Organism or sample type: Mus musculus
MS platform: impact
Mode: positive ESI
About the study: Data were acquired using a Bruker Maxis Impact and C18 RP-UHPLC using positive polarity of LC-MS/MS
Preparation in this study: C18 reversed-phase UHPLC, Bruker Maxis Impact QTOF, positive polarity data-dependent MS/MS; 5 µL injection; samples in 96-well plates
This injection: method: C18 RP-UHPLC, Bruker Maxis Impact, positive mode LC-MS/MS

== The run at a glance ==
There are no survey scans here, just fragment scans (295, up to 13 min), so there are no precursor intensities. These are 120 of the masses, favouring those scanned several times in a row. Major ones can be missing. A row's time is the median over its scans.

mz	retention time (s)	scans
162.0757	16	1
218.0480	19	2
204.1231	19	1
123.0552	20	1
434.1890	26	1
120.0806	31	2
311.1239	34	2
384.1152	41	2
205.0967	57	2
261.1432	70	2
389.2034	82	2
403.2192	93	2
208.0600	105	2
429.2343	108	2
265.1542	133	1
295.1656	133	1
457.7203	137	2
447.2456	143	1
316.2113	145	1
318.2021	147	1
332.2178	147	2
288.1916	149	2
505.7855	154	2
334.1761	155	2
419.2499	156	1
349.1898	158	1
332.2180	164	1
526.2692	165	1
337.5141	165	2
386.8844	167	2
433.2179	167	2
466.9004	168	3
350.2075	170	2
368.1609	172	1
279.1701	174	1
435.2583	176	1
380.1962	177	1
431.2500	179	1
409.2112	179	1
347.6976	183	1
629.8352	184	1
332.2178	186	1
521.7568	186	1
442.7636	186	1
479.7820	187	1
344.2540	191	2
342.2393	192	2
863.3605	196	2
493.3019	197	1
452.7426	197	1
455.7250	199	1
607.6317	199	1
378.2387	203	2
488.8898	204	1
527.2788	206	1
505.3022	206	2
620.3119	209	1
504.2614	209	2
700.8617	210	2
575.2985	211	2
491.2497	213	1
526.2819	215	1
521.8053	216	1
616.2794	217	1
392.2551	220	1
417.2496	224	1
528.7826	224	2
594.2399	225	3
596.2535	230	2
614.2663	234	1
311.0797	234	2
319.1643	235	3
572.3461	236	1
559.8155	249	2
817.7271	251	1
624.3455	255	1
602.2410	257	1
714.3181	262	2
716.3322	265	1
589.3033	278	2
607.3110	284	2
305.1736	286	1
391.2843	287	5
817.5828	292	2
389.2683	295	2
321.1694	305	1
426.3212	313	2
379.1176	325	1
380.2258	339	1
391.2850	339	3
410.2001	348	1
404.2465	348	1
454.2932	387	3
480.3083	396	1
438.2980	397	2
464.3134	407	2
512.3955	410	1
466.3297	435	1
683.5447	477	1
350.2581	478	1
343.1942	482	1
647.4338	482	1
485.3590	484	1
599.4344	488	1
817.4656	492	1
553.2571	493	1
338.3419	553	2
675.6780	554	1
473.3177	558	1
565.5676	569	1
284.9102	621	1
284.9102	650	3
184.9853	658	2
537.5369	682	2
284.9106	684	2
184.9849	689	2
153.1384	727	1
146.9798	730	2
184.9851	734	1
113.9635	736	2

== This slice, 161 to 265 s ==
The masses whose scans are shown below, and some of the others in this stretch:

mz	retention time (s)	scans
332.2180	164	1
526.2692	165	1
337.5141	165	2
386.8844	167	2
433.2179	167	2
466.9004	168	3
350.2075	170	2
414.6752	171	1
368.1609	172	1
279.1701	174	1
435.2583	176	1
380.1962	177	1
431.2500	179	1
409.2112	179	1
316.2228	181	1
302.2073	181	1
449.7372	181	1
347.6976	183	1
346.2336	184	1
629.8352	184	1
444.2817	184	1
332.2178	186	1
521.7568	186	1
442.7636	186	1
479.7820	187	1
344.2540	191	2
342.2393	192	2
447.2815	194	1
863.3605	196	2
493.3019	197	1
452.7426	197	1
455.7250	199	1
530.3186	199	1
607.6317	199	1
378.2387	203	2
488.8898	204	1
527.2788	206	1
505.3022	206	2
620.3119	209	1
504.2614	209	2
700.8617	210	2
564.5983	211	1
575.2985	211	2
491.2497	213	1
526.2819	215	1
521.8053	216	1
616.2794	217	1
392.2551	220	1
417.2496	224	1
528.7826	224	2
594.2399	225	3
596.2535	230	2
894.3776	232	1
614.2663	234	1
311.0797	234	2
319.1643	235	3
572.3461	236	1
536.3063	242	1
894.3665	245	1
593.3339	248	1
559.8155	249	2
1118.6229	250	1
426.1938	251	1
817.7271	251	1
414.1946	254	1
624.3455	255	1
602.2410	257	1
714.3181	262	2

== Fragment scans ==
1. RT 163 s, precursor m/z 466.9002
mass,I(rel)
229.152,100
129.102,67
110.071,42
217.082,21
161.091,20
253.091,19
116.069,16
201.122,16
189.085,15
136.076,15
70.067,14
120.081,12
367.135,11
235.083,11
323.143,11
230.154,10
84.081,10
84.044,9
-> Fragments with one fitting formula: 161.091 C6H13N2O3+, 129.102 C6H13N2O+, 120.081 C8H10N+, 84.081 C5H10N+, 84.044 C4H6NO+.

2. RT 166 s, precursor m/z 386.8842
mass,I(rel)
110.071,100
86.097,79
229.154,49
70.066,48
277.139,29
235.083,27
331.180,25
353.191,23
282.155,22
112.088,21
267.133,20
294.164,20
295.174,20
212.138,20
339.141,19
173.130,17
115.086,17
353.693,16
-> Fragments with one fitting formula: 115.086 C5H11N2O+, 110.071 C5H8N3+, 86.097 C5H12N+.

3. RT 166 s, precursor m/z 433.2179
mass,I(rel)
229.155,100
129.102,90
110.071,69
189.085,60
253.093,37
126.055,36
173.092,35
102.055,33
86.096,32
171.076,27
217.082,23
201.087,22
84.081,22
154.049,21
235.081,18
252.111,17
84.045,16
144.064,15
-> Fragments with one fitting formula: 171.076 C7H11N2O3+, 126.055 C6H8NO2+, 110.071 C5H8N3+, 102.055 C4H8NO2+, 86.096 C5H12N+, 84.081 C5H10N+, 84.045 C4H6NO+.

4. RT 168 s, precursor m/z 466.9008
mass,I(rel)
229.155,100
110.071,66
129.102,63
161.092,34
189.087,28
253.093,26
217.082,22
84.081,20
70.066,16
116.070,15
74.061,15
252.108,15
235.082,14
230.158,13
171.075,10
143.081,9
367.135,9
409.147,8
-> Fragments with one fitting formula: 171.075 C7H11N2O3+, 143.081 C6H11N2O2+, 116.070 C5H10NO2+, 84.081 C5H10N+.

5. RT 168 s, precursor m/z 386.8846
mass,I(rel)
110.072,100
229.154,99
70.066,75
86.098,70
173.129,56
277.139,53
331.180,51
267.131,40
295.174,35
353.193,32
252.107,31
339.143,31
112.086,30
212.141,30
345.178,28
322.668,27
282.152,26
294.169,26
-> Fragments with one fitting formula: 112.086 C5H10N3+.

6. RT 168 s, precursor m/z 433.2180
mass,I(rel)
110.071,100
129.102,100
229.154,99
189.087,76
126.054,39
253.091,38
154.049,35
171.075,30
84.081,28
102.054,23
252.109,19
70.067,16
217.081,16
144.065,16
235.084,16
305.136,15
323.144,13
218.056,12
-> Fragments with one fitting formula: 144.065 C6H10NO3+, 129.102 C6H13N2O+, 102.054 C4H8NO2+, 84.081 C5H10N+.

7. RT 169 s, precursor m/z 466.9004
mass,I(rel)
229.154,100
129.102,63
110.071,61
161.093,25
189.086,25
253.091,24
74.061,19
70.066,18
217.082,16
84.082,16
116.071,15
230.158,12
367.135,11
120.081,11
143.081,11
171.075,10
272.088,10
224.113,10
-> Fragments with one fitting formula: 171.075 C7H11N2O3+, 120.081 C8H10N+, 84.082 C5H10N+, 74.061 C3H8NO+.

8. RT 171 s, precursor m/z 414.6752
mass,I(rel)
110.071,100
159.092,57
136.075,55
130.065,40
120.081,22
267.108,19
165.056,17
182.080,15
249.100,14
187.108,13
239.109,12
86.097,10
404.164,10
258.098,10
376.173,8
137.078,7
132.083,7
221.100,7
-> Fragments with one fitting formula: 130.065 C9H8N+, 120.081 C8H10N+, 86.097 C5H12N+.

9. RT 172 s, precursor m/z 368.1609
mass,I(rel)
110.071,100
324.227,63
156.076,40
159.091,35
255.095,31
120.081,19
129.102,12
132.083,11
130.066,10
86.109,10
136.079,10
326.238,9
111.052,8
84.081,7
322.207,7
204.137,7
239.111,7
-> Tentatively Tryptophyltyrosine, NC(Cc1c[nH]c2ccccc12)C(=O)NC(Cc1ccc(O)cc1)C(=O)O or a related isomer (C20H21N3O4, [M+H]+). This scan alone may not settle the call. (p = 0.64).
Assigned peaks: 84.081: C5H10N+; 110.071: C5H8N3+; 120.081: C8H10N+; 129.102: C6H13N2O+; 156.076: C6H10N3O2+; 159.091: C10H11N2+; 204.137: C13H18NO+

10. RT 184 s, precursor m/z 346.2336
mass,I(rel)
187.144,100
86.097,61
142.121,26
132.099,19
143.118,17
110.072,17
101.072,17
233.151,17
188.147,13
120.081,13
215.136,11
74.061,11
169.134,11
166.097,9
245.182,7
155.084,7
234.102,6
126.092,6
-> C16H32N3O5+; most likely C16H31N3O5 as [M+H]+. No structure assigned. (p = 0.96). Likely class: Polypeptides.
Assigned peaks: 74.061: C3H8NO+; 86.097: C5H12N+; 110.072: C5H8N3+; 120.081: C8H10N+; 142.121: C8H16NO+; 143.118: C7H15N2O+; 166.097: C8H12N3O+; 169.134: C9H17N2O+; 187.144: C9H19N2O2+; 233.151: C13H19N3O+•
Structure candidates for C16H31N3O5 [M+H]+, most likely first: 0.10 Thr-Ile-Leu, CCC(C)C(NC(=O)C(N)C(C)O)C(=O)NC(CC(C)C)C(=O)O; 0.08 Thr-Ile-Ile, CCC(C)C(NC(=O)C(NC(=O)C(N)C(C)O)C(C)CC)C(=O)O; 0.05 Thr-Leu-Ile, CCC(C)C(NC(=O)C(CC(C)C)NC(=O)C(N)C(C)O)C(=O)O; 0.04 Thr-Leu-Leu, CC(C)CC(NC(=O)C(CC(C)C)NC(=O)C(N)C(C)O)C(=O)O; 0.73 none of these

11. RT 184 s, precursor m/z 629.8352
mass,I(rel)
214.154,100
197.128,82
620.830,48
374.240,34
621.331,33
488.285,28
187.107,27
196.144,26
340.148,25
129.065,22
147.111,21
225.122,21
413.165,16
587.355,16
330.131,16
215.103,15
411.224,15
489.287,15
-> Fragments with one fitting formula: 129.065 C5H9N2O2+.

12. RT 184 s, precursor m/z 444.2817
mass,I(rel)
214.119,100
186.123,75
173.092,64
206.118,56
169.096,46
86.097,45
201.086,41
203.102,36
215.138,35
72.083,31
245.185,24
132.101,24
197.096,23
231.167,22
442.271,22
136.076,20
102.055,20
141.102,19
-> C20H38N5O6+; most likely C20H37N5O6 as [M+H]+. No structure assigned. (p = 0.88).
Assigned peaks: 86.097: C5H12N+; 102.055: C4H8NO2+; 132.101: C6H14NO2+; 136.076: C8H10NO+; 141.102: C7H13N2O+; 169.096: C8H13N2O2+; 173.092: C7H13N2O3+; 186.123: C8H16N3O2+; 197.096: C14H13O+; 201.086: C8H13N2O4+; 203.102: C8H15N2O4+; 206.118: C12H16NO2+; 215.138: C10H19N2O3+; 245.185: C12H25N2O3+

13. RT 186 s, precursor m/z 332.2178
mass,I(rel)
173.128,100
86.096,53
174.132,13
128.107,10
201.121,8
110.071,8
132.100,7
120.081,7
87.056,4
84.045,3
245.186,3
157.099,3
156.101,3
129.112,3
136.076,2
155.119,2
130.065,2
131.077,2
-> C15H30N3O5+; most likely C15H29N3O5 as [M+H]+. No structure assigned. (p = 0.96). Likely class: Carboxylic acids and derivatives.
Assigned peaks: 86.096: C5H12N+; 110.071: C5H8N3+; 120.081: C8H10N+; 128.107: C7H14NO+; 173.128: C8H17N2O2+
Structure candidates for C15H29N3O5 [M+H]+, most likely first: 0.16 Ser-Ile-Ile, CCC(C)C(NC(=O)C(NC(=O)C(N)CO)C(C)CC)C(=O)O; 0.10 Ser-Ile-Leu, CCC(C)C(NC(=O)C(N)CO)C(=O)NC(CC(C)C)C(=O)O; 0.04 Ser-Leu-Leu, CC(C)CC(NC(=O)C(CC(C)C)NC(=O)C(N)CO)C(=O)O; 0.04 Ser-Leu-Ile, CCC(C)C(NC(=O)C(CC(C)C)NC(=O)C(N)CO)C(=O)O; 0.66 none of these

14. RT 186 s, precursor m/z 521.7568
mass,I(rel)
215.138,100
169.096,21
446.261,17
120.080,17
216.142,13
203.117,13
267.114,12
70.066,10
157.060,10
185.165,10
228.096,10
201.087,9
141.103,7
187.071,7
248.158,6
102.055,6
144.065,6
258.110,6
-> Fragments with one fitting formula: 157.060 C6H9N2O3+, 144.065 C6H10NO3+, 120.080 C8H10N+, 102.055 C4H8NO2+.

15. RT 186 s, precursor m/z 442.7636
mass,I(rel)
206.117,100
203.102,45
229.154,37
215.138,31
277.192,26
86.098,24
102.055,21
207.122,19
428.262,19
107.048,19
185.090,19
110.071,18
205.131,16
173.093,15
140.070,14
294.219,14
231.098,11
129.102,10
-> Fragments with one fitting formula: 140.070 C7H10NO2+, 129.102 C6H13N2O+, 102.055 C4H8NO2+.

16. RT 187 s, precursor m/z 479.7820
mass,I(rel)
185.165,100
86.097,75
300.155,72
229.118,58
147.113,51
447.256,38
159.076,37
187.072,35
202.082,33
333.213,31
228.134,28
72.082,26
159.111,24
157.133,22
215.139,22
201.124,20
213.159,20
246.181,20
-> Fragments with one fitting formula: 159.076 C6H11N2O3+, 157.133 C8H17N2O+, 147.113 C6H15N2O2+.

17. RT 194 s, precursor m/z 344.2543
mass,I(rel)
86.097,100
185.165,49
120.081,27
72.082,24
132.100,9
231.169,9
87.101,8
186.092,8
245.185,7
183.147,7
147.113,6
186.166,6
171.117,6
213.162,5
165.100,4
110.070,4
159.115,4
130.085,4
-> Tentatively Leu-Ile-Val, CCC(C)C(NC(=O)C(N)CC(C)C)C(=O)NC(C(=O)O)C(C)C or a related isomer (C17H33N3O4, [M+H]+). (p = 0.51).
Assigned peaks: 86.097: C5H12N+; 120.081: C8H10N+; 147.113: C6H15N2O2+; 171.117: C13H15+; 185.165: C10H21N2O+; 213.162: C16H21+; 231.169: C11H23N2O3+; 245.185: C12H25N2O3+ (C5H9NO lost)

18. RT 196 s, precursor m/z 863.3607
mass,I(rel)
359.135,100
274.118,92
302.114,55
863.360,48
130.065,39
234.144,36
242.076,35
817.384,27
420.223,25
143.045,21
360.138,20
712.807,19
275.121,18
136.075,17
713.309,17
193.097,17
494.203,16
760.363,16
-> Fragments with one fitting formula: 143.045 C5H7N2O3+, 130.065 C9H8N+.

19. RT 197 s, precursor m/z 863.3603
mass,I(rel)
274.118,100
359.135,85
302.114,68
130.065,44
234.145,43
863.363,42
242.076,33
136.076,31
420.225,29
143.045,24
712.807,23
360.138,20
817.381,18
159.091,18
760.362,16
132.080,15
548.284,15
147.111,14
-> Fragments with one fitting formula: 159.091 C10H11N2+, 143.045 C5H7N2O3+, 132.080 C9H10N+, 130.065 C9H8N+.

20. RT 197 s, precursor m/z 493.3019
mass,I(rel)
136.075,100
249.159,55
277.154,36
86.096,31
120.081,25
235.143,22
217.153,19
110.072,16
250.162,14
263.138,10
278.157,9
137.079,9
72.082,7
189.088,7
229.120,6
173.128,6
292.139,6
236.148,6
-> Best ion formula, uncertain: C25H41N4O6+. This ion alone may not settle the call. (p = 0.71).
Assigned peaks: 86.096: C5H12N+; 110.072: C5H8N3+; 120.081: C8H10N+; 136.075: C8H10NO+; 173.128: C8H17N2O2+; 217.153: C10H21N2O3+; 235.143: C13H19N2O2+; 249.159: C14H21N2O2+; 263.138: C14H19N2O3+; 277.154: C15H21N2O3+

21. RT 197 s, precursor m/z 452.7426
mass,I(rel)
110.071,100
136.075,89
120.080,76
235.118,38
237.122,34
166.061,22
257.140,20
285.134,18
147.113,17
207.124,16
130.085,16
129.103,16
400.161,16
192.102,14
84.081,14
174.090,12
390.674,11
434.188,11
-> Fragments with one fitting formula: 129.103 C6H13N2O+, 120.080 C8H10N+, 84.081 C5H10N+.

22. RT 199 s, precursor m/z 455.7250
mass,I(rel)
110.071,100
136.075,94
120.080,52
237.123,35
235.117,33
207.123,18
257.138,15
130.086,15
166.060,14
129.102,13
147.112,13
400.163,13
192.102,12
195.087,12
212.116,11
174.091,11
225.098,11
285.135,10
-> Fragments with one fitting formula: 147.112 C6H15N2O2+, 129.102 C6H13N2O+, 120.080 C8H10N+.

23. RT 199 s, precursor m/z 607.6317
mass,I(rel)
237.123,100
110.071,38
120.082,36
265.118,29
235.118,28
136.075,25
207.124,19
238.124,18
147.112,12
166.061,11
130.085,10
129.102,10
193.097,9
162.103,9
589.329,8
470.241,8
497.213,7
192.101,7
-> Fragments with one fitting formula: 147.112 C6H15N2O2+, 129.102 C6H13N2O+.

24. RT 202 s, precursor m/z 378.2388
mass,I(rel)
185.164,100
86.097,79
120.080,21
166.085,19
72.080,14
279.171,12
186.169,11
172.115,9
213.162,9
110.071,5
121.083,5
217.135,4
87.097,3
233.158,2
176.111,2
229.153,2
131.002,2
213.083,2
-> C20H32N3O4+; most likely C20H31N3O4 as [M+H]+. No structure assigned. (p = 0.99). Likely class: Polypeptides.
Assigned peaks: 72.080: C4H10N+; 86.097: C5H12N+; 110.071: C5H8N3+; 120.080: C8H10N+; 166.085: C9H12NO2+; 185.164: C10H21N2O+; 279.171: C15H23N2O3+ (C5H9NO lost)
Structure candidates for C20H31N3O4 [M+H]+, most likely first: 0.19 Val-Leu-Phe, CC(C)CC(NC(=O)C(N)C(C)C)C(=O)NC(Cc1ccccc1)C(=O)O; 0.08 Val-Ile-Phe, CCC(C)C(NC(=O)C(N)C(C)C)C(=O)NC(Cc1ccccc1)C(=O)O; 0.73 none of these

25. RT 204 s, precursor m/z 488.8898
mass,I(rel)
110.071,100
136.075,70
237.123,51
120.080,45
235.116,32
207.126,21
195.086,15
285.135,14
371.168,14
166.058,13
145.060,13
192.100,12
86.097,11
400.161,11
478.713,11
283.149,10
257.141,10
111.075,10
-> Fragments with one fitting formula: 145.060 C5H9N2O3+, 120.080 C8H10N+, 86.097 C5H12N+.

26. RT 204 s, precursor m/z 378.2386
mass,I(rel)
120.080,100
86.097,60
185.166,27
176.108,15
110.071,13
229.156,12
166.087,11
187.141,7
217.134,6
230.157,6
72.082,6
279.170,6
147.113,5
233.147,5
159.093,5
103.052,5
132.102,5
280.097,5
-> C20H32N3O4+; most likely C20H31N3O4 as [M+H]+. No structure assigned. (p = 0.93). Likely class: Polypeptides.
Assigned peaks: 86.097: C5H12N+; 110.071: C5H8N3+; 120.080: C8H10N+; 132.102: C6H14NO2+; 166.087: C9H12NO2+; 217.134: C13H17N2O+; 229.156: C14H19N3+•; 279.170: C15H23N2O3+ (C5H9NO lost)
Structure candidates for C20H31N3O4 [M+H]+, most likely first: 0.19 Val-Leu-Phe, CC(C)CC(NC(=O)C(N)C(C)C)C(=O)NC(Cc1ccccc1)C(=O)O; 0.08 Val-Ile-Phe, CCC(C)C(NC(=O)C(N)C(C)C)C(=O)NC(Cc1ccccc1)C(=O)O; 0.73 none of these

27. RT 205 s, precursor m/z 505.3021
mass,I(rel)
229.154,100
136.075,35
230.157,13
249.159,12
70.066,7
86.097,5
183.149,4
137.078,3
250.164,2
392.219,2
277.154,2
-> Tentatively CCC(C)C(NC(=O)C1CCCN1C(=O)C(NC(=O)C(N)Cc1ccc(O)cc1)C(C)CC)C(=O)O or a related isomer (C26H40N4O6, [M+H]+). (p = 0.53).
Assigned peaks: 86.097: C5H12N+; 136.075: C8H10NO+; 183.149: C10H19N2O+; 229.154: C11H21N2O3+; 249.159: C14H21N2O2+

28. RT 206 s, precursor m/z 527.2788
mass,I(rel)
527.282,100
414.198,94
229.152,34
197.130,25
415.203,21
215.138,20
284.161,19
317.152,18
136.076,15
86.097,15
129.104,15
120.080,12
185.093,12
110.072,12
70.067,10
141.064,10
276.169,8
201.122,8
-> Fragments with one fitting formula: 136.076 C8H10NO+, 120.080 C8H10N+, 86.097 C5H12N+.

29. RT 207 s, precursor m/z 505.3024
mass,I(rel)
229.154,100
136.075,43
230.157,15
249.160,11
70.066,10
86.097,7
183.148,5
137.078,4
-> Tentatively CCC(C)C(NC(=O)C1CCCN1C(=O)C(NC(=O)C(N)Cc1ccc(O)cc1)C(C)CC)C(=O)O or a related isomer (C26H40N4O6, [M+H]+). (p = 0.53).
Assigned peaks: 86.097: C5H12N+; 136.075: C8H10NO+; 183.148: C10H19N2O+; 229.154: C11H21N2O3+; 249.160: C14H21N2O2+

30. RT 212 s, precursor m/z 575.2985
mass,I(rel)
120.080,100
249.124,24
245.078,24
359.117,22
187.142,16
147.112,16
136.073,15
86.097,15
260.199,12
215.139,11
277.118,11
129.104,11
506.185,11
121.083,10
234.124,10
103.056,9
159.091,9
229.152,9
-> Fragments with one fitting formula: 159.091 C10H11N2+, 147.112 C6H15N2O2+, 120.080 C8H10N+, 86.097 C5H12N+.

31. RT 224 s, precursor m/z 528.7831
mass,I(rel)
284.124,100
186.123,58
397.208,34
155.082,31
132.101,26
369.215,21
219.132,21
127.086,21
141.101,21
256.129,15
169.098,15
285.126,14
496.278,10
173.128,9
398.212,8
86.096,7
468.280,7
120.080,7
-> Fragments with one fitting formula: 120.080 C8H10N+, 86.096 C5H12N+.

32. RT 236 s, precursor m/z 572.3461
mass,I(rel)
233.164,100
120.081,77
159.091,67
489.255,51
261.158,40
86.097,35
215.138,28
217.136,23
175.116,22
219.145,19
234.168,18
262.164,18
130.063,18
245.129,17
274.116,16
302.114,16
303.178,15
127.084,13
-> C27H50N5O6S+; most likely C27H49N5O6S as [M+H]+. No structure assigned. This scan alone may not settle the call. (p = 0.89).
Assigned peaks: 120.081: C8H10N+; 159.091: C10H11N2+; 215.138: C10H19N2O3+; 217.136: C10H21N2OS+; 219.145: C8H19N4O3+; 233.164: C14H21N2O+; 245.129: C14H17N2O2+; 261.158: C15H21N2O2+

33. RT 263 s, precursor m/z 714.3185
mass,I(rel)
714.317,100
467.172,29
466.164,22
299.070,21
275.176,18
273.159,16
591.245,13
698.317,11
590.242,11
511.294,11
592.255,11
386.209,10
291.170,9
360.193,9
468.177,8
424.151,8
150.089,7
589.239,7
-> Tentative formulas, best first: C43H44N3O7+, score 0.09.

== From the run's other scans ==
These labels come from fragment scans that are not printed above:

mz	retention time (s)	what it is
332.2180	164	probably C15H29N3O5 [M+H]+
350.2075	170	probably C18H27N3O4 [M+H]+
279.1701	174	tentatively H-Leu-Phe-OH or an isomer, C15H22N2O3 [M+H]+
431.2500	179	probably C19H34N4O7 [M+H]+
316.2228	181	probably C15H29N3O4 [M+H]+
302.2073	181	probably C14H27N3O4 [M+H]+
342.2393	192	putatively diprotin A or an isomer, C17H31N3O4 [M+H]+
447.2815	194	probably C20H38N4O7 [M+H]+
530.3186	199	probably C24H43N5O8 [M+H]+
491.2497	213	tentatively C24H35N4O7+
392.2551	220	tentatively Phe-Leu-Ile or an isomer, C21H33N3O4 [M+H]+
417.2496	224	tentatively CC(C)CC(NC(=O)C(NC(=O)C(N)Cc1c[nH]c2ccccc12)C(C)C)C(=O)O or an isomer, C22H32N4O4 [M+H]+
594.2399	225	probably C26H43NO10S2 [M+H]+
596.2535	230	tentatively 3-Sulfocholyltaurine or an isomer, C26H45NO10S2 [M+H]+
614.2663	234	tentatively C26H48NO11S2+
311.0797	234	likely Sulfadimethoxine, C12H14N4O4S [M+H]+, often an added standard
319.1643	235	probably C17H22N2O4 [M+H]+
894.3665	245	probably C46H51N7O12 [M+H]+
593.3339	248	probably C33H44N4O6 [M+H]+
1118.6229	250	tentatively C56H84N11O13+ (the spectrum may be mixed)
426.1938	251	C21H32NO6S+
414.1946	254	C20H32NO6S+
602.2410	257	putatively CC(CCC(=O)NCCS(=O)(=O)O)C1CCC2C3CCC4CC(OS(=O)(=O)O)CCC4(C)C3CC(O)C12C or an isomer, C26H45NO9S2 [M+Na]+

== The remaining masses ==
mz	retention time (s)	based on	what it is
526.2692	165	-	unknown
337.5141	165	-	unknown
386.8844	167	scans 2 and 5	unknown
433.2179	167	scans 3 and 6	unknown
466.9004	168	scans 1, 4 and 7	unknown
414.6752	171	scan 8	unknown
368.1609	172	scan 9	tentatively Tryptophyltyrosine or an isomer, C20H21N3O4 [M+H]+
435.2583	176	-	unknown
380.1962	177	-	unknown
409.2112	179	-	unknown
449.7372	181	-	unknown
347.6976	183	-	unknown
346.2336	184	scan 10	probably C16H31N3O5 [M+H]+
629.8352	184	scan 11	unknown
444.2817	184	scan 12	probably C20H37N5O6 [M+H]+
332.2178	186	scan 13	probably C15H29N3O5 [M+H]+
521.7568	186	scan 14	unknown
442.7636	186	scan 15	unknown
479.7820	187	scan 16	unknown
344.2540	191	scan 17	tentatively Leu-Ile-Val or an isomer, C17H33N3O4 [M+H]+
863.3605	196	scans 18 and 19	unknown
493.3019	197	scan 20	tentatively C25H41N4O6+
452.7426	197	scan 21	unknown
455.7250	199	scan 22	unknown
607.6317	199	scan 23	unknown
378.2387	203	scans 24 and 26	probably C20H31N3O4 [M+H]+
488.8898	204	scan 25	unknown
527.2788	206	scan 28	unknown
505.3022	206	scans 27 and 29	tentatively CCC(C)C(NC(=O)C1CCCN1C(=O)C(NC(=O)C(N)Cc1ccc(O)cc1)C(C)CC)C(=O)O or an isomer, C26H40N4O6 [M+H]+
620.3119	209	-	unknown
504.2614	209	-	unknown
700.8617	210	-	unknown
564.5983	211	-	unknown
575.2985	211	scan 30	unknown
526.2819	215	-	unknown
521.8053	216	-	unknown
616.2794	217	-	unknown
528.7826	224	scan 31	unknown
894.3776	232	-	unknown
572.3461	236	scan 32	probably C27H49N5O6S [M+H]+
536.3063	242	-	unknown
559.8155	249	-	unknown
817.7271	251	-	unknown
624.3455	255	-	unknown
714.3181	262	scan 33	unknown